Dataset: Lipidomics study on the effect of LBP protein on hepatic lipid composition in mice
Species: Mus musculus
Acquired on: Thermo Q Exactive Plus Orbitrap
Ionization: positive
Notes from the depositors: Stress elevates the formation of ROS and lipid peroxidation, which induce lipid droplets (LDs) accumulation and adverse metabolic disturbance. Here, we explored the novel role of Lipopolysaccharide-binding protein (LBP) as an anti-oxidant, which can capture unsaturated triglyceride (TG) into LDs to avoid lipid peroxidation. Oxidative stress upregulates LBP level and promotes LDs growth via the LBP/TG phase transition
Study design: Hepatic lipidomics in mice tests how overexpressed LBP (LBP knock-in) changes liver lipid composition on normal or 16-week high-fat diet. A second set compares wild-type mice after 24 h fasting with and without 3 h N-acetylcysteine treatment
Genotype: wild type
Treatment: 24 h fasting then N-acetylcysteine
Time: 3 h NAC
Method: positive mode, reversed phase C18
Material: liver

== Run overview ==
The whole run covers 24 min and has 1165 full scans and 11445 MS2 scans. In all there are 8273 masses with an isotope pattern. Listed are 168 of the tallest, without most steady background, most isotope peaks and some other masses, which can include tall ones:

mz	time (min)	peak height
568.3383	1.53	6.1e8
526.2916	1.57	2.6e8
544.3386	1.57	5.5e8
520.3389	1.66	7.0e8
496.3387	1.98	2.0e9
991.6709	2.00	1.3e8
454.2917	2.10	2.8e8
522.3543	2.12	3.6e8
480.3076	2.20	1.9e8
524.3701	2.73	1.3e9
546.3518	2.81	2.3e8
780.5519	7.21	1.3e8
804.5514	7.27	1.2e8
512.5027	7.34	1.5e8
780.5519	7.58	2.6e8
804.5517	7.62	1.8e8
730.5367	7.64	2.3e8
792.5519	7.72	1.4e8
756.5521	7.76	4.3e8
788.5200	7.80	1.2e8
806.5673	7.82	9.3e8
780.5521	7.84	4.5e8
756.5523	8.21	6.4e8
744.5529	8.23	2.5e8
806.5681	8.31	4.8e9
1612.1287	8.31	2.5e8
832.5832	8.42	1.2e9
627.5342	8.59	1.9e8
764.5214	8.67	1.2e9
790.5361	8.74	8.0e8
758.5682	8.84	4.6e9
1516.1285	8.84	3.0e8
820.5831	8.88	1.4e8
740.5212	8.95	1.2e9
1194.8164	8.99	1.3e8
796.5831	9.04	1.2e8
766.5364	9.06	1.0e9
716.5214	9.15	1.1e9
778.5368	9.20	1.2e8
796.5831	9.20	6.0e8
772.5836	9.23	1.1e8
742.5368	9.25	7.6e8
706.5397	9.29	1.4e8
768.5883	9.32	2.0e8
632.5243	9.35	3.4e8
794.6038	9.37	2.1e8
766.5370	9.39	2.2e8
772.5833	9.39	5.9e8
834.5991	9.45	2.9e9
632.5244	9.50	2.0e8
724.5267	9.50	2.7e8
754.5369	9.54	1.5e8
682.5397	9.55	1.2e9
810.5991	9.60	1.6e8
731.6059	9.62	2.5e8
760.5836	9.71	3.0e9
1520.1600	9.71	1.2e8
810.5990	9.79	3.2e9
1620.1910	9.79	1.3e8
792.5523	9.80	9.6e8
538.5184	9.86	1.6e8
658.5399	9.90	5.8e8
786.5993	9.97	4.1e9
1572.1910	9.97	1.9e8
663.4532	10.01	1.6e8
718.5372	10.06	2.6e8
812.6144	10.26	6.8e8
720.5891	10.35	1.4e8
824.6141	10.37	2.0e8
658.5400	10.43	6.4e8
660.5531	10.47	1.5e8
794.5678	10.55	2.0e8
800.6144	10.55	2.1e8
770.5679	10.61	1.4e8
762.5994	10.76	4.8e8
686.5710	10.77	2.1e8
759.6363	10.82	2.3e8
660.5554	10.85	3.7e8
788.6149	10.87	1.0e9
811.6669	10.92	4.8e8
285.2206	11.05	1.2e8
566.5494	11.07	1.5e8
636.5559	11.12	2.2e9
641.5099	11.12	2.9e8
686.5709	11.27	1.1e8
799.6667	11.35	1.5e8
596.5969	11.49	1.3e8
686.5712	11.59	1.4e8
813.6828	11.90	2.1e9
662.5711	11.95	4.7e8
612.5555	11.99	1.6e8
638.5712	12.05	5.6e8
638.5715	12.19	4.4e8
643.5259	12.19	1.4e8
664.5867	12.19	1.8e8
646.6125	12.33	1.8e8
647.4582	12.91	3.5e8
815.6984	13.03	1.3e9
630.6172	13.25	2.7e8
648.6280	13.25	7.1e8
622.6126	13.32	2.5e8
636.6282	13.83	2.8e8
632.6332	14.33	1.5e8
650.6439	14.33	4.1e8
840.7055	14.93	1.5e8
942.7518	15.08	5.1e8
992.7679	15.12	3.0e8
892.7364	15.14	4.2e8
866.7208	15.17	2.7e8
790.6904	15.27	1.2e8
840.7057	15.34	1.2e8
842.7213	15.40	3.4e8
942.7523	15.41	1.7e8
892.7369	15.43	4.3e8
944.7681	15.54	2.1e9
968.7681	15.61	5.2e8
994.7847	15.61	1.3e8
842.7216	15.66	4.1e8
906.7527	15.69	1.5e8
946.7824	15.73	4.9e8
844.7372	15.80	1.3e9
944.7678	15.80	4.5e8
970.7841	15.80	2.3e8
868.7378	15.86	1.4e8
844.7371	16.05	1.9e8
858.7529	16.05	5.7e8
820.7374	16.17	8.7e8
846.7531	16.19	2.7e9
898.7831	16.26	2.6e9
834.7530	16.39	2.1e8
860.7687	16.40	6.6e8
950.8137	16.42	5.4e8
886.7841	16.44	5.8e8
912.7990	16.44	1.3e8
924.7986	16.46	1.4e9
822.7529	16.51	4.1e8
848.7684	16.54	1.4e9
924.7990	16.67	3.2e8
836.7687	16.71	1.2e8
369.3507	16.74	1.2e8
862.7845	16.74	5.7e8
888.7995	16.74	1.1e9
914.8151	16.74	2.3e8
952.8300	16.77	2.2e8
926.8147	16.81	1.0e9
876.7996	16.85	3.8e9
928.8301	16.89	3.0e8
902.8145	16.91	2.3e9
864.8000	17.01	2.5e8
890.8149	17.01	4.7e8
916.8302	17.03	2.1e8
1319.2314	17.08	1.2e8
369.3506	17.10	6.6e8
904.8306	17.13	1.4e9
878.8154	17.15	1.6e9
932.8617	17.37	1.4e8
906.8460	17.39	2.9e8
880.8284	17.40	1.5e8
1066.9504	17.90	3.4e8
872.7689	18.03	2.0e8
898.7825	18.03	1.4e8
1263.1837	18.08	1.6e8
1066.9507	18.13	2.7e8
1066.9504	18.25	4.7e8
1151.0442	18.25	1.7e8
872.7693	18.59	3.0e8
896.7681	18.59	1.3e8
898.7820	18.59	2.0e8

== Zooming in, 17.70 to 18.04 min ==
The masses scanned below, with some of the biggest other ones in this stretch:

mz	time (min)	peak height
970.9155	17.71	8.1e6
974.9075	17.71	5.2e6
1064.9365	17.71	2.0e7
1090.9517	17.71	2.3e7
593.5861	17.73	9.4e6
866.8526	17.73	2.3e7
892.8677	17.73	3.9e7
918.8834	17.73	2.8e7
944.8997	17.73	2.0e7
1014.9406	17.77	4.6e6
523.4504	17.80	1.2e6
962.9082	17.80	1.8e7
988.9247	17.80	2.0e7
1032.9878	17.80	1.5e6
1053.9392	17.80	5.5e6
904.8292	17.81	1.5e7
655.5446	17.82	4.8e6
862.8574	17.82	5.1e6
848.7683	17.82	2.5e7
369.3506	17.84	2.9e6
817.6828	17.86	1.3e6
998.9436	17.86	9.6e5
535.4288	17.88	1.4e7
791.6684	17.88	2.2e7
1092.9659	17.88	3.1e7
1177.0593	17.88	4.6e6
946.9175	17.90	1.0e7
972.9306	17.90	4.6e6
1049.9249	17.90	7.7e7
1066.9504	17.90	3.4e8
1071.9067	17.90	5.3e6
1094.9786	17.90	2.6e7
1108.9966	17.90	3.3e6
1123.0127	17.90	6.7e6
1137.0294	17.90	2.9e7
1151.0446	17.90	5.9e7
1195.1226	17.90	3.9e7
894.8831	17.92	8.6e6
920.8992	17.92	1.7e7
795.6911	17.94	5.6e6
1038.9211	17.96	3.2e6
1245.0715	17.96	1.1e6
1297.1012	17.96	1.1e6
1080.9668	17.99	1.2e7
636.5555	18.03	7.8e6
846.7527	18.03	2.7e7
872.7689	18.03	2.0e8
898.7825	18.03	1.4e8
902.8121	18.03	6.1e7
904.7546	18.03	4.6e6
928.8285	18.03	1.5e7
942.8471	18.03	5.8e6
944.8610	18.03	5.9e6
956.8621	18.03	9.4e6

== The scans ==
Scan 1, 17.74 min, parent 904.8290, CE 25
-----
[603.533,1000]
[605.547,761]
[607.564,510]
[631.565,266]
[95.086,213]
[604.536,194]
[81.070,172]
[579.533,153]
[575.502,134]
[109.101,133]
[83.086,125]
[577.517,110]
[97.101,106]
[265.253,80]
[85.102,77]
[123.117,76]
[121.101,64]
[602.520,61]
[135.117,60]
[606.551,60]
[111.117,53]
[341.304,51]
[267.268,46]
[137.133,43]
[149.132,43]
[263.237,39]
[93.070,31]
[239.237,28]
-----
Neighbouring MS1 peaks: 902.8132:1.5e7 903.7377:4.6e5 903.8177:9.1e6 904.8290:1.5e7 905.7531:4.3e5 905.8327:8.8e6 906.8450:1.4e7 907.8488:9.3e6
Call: Lipid: TG 54:2 (C57H106O6, [M+NH4]+).
Fragment ions: 81.070 C6H9+; 83.086 C6H11+; 85.102 C6H13+; 95.086 C7H11+; 97.101 C7H13+; 109.101 C8H13+; 111.117 C8H15+; 121.101 C9H13+; 123.117 C9H15+; 135.117 C10H15+; 137.133 C10H17+; 149.132 C11H17+; 265.253 C18H33O+; 267.268 C18H35O+; 603.533 C39H71O4+; 631.565 C41H75O4+

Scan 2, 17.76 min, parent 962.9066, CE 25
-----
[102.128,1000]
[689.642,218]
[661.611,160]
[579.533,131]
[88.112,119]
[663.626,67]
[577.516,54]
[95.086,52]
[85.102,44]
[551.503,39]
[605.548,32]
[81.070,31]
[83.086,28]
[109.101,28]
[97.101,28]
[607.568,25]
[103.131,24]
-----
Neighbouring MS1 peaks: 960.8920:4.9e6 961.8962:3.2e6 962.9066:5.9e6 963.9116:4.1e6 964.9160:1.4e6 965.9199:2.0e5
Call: Best ion formula, uncertain: C61H120NO6+.
Fragment ions: 85.102 C6H13+; 95.086 C7H11+

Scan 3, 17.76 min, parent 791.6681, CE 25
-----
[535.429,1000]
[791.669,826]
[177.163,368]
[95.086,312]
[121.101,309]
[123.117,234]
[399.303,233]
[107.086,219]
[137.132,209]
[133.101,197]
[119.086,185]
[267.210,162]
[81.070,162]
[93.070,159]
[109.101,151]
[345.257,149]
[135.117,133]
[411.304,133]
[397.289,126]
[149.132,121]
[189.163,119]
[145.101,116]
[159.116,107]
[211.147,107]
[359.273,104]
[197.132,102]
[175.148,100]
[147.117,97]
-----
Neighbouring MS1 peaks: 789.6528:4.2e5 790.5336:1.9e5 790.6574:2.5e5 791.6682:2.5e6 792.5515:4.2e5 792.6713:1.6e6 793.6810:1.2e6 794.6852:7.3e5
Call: By mass alone: 149.132 C11H17+, 147.117 C11H15+, 145.101 C11H13+, 137.132 C10H17+, 135.117 C10H15+, 133.101 C10H13+, 123.117 C9H15+, 121.101 C9H13+, 119.086 C9H11+, 109.101 C8H13+, 107.086 C8H11+, 95.086 C7H11+, 93.070 C7H9+, 81.070 C6H9+. No confident formula. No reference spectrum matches.

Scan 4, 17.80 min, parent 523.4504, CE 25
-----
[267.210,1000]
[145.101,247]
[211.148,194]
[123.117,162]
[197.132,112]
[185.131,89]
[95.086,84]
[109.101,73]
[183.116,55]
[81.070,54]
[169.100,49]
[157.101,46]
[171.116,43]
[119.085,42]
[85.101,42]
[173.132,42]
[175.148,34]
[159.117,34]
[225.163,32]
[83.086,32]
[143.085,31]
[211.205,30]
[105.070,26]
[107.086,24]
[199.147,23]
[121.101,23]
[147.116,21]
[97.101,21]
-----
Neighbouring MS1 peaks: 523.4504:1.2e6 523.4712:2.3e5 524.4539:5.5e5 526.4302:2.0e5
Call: Ion formula C36H59O2+; adduct and structure open.

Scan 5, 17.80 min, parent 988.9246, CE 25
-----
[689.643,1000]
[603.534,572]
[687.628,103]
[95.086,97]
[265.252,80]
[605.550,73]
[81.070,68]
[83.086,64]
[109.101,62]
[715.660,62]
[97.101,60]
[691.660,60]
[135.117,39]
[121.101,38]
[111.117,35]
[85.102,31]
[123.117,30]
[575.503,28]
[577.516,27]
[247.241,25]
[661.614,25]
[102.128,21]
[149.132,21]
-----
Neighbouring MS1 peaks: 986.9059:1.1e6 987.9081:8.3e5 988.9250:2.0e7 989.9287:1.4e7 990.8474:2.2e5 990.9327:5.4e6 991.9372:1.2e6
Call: triacylglycerol; TG 60:2; C63H118O6; [M+NH4]+.
Fragment ions: 81.070 C6H9+; 83.086 C6H11+; 95.086 C7H11+; 97.101 C7H13+; 109.101 C8H13+; 265.252 C18H33O+; 603.534 C39H71O4+; 605.550 C39H73O4+; 687.628 C45H83O4+; 689.643 C45H85O4+; 691.660 C45H87O4+; 715.660 C47H87O4+

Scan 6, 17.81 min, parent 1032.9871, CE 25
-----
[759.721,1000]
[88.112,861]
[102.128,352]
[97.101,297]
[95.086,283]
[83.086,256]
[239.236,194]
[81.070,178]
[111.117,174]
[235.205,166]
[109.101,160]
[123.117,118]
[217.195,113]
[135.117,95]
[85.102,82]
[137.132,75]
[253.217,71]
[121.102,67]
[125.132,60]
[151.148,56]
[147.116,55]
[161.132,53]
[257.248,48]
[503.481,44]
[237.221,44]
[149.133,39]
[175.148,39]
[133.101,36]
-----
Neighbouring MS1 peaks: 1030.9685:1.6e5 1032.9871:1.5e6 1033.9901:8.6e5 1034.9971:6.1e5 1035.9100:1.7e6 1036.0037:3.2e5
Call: Best ion formula, uncertain: C66H130NO6+.
Fragment ions: 81.070 C6H9+; 83.086 C6H11+; 85.102 C6H13+; 95.086 C7H11+; 97.101 C7H13+; 109.101 C8H13+; 111.117 C8H15+; 121.102 C9H13+; 123.117 C9H15+; 125.132 C9H17+; 135.117 C10H15+; 137.132 C10H17+; 147.116 C11H15+; 151.148 C11H19+; 161.132 C12H17+; 217.195 C16H25+; 235.205 C16H27O+; 237.221 C16H29O+; 239.236 C16H31O+; 253.217 C16H29O2+; 257.248 C16H33O2+; 503.481 C34H63O2+; 759.721 C50H95O4+

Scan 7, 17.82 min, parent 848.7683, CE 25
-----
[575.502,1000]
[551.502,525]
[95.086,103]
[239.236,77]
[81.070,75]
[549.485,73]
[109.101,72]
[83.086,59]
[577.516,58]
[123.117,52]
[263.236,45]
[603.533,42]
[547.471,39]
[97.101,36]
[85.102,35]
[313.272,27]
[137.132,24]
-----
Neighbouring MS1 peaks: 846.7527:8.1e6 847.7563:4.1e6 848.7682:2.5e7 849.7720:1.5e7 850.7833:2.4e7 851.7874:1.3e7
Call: triacylglycerol; TG 50:2; C53H98O6; [M+NH4]+. Sum composition; the individual chains are not resolved.
Fragment ions: 81.070 C6H9+; 83.086 C6H11+; 95.086 C7H11+; 109.101 C8H13+; 123.117 C9H15+

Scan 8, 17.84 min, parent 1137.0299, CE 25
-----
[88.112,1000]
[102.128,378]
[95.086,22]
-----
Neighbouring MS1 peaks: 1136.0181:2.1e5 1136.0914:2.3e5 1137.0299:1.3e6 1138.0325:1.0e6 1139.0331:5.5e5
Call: By mass alone: 102.128 C6H16N+, 88.112 C5H14N+. No confident formula. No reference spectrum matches.

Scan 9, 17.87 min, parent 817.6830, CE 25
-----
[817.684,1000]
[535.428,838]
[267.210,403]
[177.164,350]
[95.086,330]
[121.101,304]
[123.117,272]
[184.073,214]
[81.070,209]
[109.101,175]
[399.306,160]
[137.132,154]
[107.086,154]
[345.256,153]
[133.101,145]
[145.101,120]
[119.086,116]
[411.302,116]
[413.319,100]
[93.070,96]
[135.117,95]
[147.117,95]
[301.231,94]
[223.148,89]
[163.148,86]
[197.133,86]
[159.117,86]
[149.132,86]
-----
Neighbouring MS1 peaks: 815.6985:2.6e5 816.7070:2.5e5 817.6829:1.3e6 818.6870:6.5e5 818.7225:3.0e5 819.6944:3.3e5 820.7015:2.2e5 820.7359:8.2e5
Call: By mass alone: 163.148 C12H19+, 159.117 C12H15+, 149.132 C11H17+, 147.117 C11H15+, 137.132 C10H17+, 135.117 C10H15+, 133.101 C10H13+, 123.117 C9H15+, 121.101 C9H13+, 119.086 C9H11+, 109.101 C8H13+, 107.086 C8H11+, 95.086 C7H11+, 93.070 C7H9+, 81.070 C6H9+. No confident formula. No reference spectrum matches.

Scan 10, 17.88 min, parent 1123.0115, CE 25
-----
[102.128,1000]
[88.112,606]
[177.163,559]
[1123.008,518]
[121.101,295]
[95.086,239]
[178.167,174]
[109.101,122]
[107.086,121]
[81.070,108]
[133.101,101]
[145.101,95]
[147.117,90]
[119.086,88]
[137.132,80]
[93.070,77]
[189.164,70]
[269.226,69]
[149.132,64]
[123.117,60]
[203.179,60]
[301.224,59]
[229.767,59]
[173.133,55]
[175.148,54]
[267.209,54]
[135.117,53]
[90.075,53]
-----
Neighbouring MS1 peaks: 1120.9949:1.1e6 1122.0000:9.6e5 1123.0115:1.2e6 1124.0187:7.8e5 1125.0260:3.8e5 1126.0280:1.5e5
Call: By mass alone: 173.133 C13H17+, 149.132 C11H17+, 147.117 C11H15+, 145.101 C11H13+, 137.132 C10H17+, 135.117 C10H15+, 133.101 C10H13+, 123.117 C9H15+, 121.101 C9H13+, 119.086 C9H11+, 109.101 C8H13+, 107.086 C8H11+, 102.128 C6H16N+, 95.086 C7H11+, 93.070 C7H9+, 88.112 C5H14N+, 81.070 C6H9+. No confident formula. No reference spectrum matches.

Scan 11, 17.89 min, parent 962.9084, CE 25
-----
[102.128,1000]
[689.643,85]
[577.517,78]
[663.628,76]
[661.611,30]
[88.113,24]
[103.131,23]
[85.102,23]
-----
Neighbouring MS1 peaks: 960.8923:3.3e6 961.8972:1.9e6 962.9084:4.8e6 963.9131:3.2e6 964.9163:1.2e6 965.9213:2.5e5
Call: Best ion formula, uncertain: C61H120NO6+.
Fragment ions: 663.628 C43H83O4+; 689.643 C45H85O4+

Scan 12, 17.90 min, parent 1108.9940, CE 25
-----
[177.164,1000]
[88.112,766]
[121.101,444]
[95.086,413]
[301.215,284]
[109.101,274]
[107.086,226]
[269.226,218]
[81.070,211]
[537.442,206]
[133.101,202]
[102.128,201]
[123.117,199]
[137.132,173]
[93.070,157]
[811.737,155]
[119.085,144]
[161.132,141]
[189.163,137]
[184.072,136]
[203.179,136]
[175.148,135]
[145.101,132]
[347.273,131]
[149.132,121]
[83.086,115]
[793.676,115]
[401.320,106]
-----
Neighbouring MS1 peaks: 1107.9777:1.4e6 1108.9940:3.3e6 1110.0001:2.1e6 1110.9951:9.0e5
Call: By mass alone: 161.132 C12H17+, 145.101 C11H13+, 133.101 C10H13+, 123.117 C9H15+, 121.101 C9H13+, 119.085 C9H11+, 109.101 C8H13+, 107.086 C8H11+, 102.128 C6H16N+, 95.086 C7H11+, 93.070 C7H9+, 88.112 C5H14N+, 83.086 C6H11+, 81.070 C6H9+. No confident formula. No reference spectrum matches.

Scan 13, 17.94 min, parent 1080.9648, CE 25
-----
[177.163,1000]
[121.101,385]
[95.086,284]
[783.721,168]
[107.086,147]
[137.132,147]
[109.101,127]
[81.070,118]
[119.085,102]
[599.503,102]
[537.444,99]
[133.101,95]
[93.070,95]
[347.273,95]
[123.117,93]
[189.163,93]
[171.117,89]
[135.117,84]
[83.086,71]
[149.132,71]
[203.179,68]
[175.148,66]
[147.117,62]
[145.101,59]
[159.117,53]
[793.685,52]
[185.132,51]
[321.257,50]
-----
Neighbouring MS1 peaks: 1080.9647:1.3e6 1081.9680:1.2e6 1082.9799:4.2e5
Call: By mass alone: 171.117 C13H15+, 159.117 C12H15+, 147.117 C11H15+, 145.101 C11H13+, 137.132 C10H17+, 135.117 C10H15+, 133.101 C10H13+, 123.117 C9H15+, 121.101 C9H13+, 119.085 C9H11+, 109.101 C8H13+, 107.086 C8H11+, 95.086 C7H11+, 93.070 C7H9+, 83.086 C6H11+, 81.070 C6H9+. No confident formula. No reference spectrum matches.

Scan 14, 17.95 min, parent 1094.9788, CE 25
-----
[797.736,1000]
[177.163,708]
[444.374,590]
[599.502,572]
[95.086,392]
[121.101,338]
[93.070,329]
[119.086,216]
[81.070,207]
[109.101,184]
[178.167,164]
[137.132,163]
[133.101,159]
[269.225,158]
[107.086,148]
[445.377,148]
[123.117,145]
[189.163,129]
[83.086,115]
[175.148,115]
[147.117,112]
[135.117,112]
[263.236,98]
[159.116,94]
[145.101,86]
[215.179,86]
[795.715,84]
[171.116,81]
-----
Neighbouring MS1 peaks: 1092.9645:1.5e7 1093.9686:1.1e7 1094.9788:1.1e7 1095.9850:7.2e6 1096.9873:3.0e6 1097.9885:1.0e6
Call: By mass alone: 159.116 C12H15+, 147.117 C11H15+, 145.101 C11H13+, 137.132 C10H17+, 135.117 C10H15+, 133.101 C10H13+, 123.117 C9H15+, 121.101 C9H13+, 119.086 C9H11+, 109.101 C8H13+, 107.086 C8H11+, 95.086 C7H11+, 93.070 C7H9+, 83.086 C6H11+, 81.070 C6H9+. No confident formula. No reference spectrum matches.

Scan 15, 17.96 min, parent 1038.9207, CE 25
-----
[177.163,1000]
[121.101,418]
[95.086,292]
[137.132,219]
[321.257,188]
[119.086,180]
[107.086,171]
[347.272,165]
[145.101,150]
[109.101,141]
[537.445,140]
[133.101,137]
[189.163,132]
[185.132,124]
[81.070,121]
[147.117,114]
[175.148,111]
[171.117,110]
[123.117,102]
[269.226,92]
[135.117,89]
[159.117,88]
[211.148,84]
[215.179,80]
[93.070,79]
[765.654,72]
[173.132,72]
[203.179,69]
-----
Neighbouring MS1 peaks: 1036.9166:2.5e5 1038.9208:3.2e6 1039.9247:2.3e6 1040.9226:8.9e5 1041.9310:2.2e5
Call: Best ion formula, uncertain: C65H125KNO5+. Another ion of the same compound would help confirm this.
Fragment ions: 81.070 C6H9+; 93.070 C7H9+; 95.086 C7H11+; 107.086 C8H11+; 109.101 C8H13+; 119.086 C9H11+; 121.101 C9H13+; 123.117 C9H15+; 133.101 C10H13+; 135.117 C10H15+; 137.132 C10H17+; 145.101 C11H13+; 147.117 C11H15+; 159.117 C12H15+; 171.117 C13H15+; 173.132 C13H17+; 175.148 C13H19+; 177.163 C13H21+; 185.132 C14H17+; 189.163 C14H21+; 215.179 C16H23+; 321.257 C19H38KO+; 347.272 C21H40KO+; 765.654 C49H90KO3+

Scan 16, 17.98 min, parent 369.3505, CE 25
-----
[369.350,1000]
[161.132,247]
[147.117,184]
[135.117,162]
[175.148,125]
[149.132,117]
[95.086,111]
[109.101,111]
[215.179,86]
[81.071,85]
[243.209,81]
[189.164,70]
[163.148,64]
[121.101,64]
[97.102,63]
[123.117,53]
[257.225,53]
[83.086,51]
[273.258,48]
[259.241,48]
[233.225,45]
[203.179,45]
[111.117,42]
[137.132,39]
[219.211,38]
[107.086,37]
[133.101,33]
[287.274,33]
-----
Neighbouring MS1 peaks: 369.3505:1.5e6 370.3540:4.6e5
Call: [M+H-H2O]+ of C27H46O; a weak lead is Cholesterol, CC(C)CCCC(C)C1CCC2C3CC=C4CC(O)CCC4(C)C3CCC12C or something close to it. Likely class: Steroids and steroid derivatives.
Fragment ions: 81.071 C6H9+; 83.086 C6H11+; 95.086 C7H11+; 97.102 C7H13+; 107.086 C8H11+; 109.101 C8H13+; 111.117 C8H15+; 121.101 C9H13+; 123.117 C9H15+; 133.101 C10H13+; 135.117 C10H15+; 137.132 C10H17+; 147.117 C11H15+; 149.132 C11H17+; 161.132 C12H17+; 163.148 C12H19+; 175.148 C13H19+; 189.164 C14H21+; 203.179 C15H23+; 219.211 C16H27+; 273.258 C20H33+ (loss of C7H12); 287.274 C21H35+ (loss of C6H10); 369.350 C27H45+ (precursor)
Ranked candidates for C27H46O [M+H-H2O]+: Cholesterol, CC(C)CCCC(C)C1CCC2C3CC=C4CC(O)CCC4(C)C3CCC12C: 43%; not listed: 57%

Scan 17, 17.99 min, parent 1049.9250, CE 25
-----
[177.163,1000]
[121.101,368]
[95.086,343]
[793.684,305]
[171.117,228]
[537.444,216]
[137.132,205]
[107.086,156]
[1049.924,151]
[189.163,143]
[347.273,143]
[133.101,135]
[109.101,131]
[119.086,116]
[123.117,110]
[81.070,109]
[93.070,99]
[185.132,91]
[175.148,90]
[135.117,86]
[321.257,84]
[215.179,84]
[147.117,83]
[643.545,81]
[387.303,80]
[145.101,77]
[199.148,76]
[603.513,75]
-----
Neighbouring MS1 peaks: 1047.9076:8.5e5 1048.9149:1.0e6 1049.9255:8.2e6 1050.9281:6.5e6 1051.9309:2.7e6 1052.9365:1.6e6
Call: Best ion formula, uncertain: C72H121O4+. Another ion of the same compound would help confirm this.
Fragment ions: 81.070 C6H9+; 93.070 C7H9+; 95.086 C7H11+; 107.086 C8H11+; 109.101 C8H13+; 119.086 C9H11+; 121.101 C9H13+; 123.117 C9H15+; 133.101 C10H13+; 135.117 C10H15+; 137.132 C10H17+; 145.101 C11H13+; 147.117 C11H15+; 171.117 C13H15+; 175.148 C13H19+; 177.163 C13H21+; 185.132 C14H17+; 189.163 C14H21+; 199.148 C15H19+; 215.179 C16H23+; 321.257 C24H33+; 347.273 C26H35+; 603.513 C42H67O2+; 643.545 C45H71O2+; 793.684 C56H89O2+; 1049.924 C72H121O4+ (precursor)

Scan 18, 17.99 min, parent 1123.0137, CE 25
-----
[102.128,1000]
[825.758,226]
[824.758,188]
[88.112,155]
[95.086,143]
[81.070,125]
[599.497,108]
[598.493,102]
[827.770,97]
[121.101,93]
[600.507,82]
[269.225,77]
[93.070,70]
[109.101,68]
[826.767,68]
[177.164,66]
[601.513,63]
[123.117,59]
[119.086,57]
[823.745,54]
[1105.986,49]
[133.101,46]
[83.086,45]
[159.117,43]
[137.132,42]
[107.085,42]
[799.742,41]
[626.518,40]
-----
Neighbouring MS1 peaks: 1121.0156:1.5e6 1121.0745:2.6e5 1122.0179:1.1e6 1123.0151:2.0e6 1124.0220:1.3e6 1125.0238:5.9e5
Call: Best ion formula, uncertain: C73H134NO6+. The selected precursor is its M+2 isotope peak.

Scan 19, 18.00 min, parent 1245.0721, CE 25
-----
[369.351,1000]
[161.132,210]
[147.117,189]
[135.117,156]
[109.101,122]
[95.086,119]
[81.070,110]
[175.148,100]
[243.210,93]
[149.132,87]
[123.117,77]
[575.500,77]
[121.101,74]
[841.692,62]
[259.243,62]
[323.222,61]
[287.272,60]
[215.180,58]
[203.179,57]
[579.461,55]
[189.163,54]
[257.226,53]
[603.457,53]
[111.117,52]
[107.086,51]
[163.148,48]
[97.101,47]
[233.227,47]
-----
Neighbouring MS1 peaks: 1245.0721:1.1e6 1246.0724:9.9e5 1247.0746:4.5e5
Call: By mass alone: 161.132 C12H17+, 149.132 C11H17+, 147.117 C11H15+, 135.117 C10H15+, 123.117 C9H15+, 121.101 C9H13+, 111.117 C8H15+, 109.101 C8H13+, 107.086 C8H11+, 95.086 C7H11+, 81.070 C6H9+. No confident formula. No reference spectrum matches.

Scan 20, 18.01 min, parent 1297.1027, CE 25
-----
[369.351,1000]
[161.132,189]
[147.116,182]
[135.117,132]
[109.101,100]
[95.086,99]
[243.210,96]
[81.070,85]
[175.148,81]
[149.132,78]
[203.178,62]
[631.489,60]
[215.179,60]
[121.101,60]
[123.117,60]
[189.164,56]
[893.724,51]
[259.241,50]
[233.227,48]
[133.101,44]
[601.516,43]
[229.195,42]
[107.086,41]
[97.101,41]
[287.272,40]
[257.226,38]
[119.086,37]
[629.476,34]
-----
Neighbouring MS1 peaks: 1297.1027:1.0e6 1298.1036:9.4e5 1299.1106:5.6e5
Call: By mass alone: 161.132 C12H17+, 149.132 C11H17+, 147.116 C11H15+, 135.117 C10H15+, 123.117 C9H15+, 121.101 C9H13+, 109.101 C8H13+, 95.086 C7H11+, 81.070 C6H9+. No confident formula. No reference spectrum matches.

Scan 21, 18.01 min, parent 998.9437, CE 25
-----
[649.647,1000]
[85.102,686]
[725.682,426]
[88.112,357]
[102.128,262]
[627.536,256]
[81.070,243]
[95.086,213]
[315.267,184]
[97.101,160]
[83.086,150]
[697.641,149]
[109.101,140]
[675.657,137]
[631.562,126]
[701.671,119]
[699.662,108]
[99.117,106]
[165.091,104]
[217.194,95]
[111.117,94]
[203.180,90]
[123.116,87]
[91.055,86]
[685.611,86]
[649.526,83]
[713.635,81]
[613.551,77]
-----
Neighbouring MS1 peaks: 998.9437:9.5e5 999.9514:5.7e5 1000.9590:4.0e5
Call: By mass alone: 111.117 C8H15+, 109.101 C8H13+, 102.128 C6H16N+, 99.117 C7H15+, 97.101 C7H13+, 95.086 C7H11+, 91.055 C7H7+, 88.112 C5H14N+, 85.102 C6H13+, 83.086 C6H11+, 81.070 C6H9+. No confident formula. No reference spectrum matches.

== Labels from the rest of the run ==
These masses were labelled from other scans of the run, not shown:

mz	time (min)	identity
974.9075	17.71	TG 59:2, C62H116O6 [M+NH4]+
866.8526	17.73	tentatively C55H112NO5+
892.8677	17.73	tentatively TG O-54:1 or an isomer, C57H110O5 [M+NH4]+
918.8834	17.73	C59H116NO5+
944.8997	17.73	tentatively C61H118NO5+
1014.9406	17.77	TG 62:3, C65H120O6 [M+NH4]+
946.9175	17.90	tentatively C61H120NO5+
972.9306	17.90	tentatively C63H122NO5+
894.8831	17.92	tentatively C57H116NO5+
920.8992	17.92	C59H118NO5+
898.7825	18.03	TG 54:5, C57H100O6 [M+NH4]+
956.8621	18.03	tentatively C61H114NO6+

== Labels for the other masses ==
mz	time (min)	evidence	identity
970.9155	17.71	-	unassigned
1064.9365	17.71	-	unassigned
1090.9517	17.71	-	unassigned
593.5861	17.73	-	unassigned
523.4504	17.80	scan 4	probably C36H59O2+
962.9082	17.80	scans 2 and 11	tentatively C61H120NO6+
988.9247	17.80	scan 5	TG 60:2, C63H118O6 [M+NH4]+
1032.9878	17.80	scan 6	tentatively C66H130NO6+
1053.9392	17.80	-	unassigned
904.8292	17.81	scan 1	TG 54:2, C57H106O6 [M+NH4]+
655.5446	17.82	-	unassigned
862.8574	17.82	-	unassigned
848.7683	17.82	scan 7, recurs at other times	TG 50:2, C53H98O6 [M+NH4]+ (perhaps background, or a peak's tail)
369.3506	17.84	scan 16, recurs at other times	tentatively Cholesterol or an isomer, C27H46O [M+H-H2O]+ (perhaps background, or a peak's tail)
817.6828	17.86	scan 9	unassigned
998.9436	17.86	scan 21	unassigned
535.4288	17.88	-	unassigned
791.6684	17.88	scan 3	unassigned
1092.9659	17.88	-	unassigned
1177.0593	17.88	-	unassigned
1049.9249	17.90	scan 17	tentatively C72H121O4+, which with 1071.9067 and 1066.9504 fits [M+H]+ of C72H120O4
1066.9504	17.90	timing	probably [M+NH4]+ of the molecule that gives 1049.9249 (tentatively C72H120O4)
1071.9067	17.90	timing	probably [M+Na]+ of the molecule that gives 1049.9249 (tentatively C72H120O4)
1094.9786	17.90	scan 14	unassigned
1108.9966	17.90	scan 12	unassigned
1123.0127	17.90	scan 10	unassigned
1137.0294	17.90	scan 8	unassigned
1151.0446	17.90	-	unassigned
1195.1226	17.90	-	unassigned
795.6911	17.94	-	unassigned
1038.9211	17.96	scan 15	tentatively C65H125KNO5+
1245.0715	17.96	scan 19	unassigned
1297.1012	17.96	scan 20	unassigned
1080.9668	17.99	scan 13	unassigned
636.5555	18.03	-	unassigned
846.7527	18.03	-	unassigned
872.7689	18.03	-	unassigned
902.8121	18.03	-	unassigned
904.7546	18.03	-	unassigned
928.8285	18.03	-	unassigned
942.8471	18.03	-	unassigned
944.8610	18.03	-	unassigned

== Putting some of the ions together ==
- At 17.90 min, 3 masses probably come from one molecule, C72H120O4: 1049.9249 [M+H]+, 1071.9067 [M+Na]+ and 1066.9504 [M+NH4]+.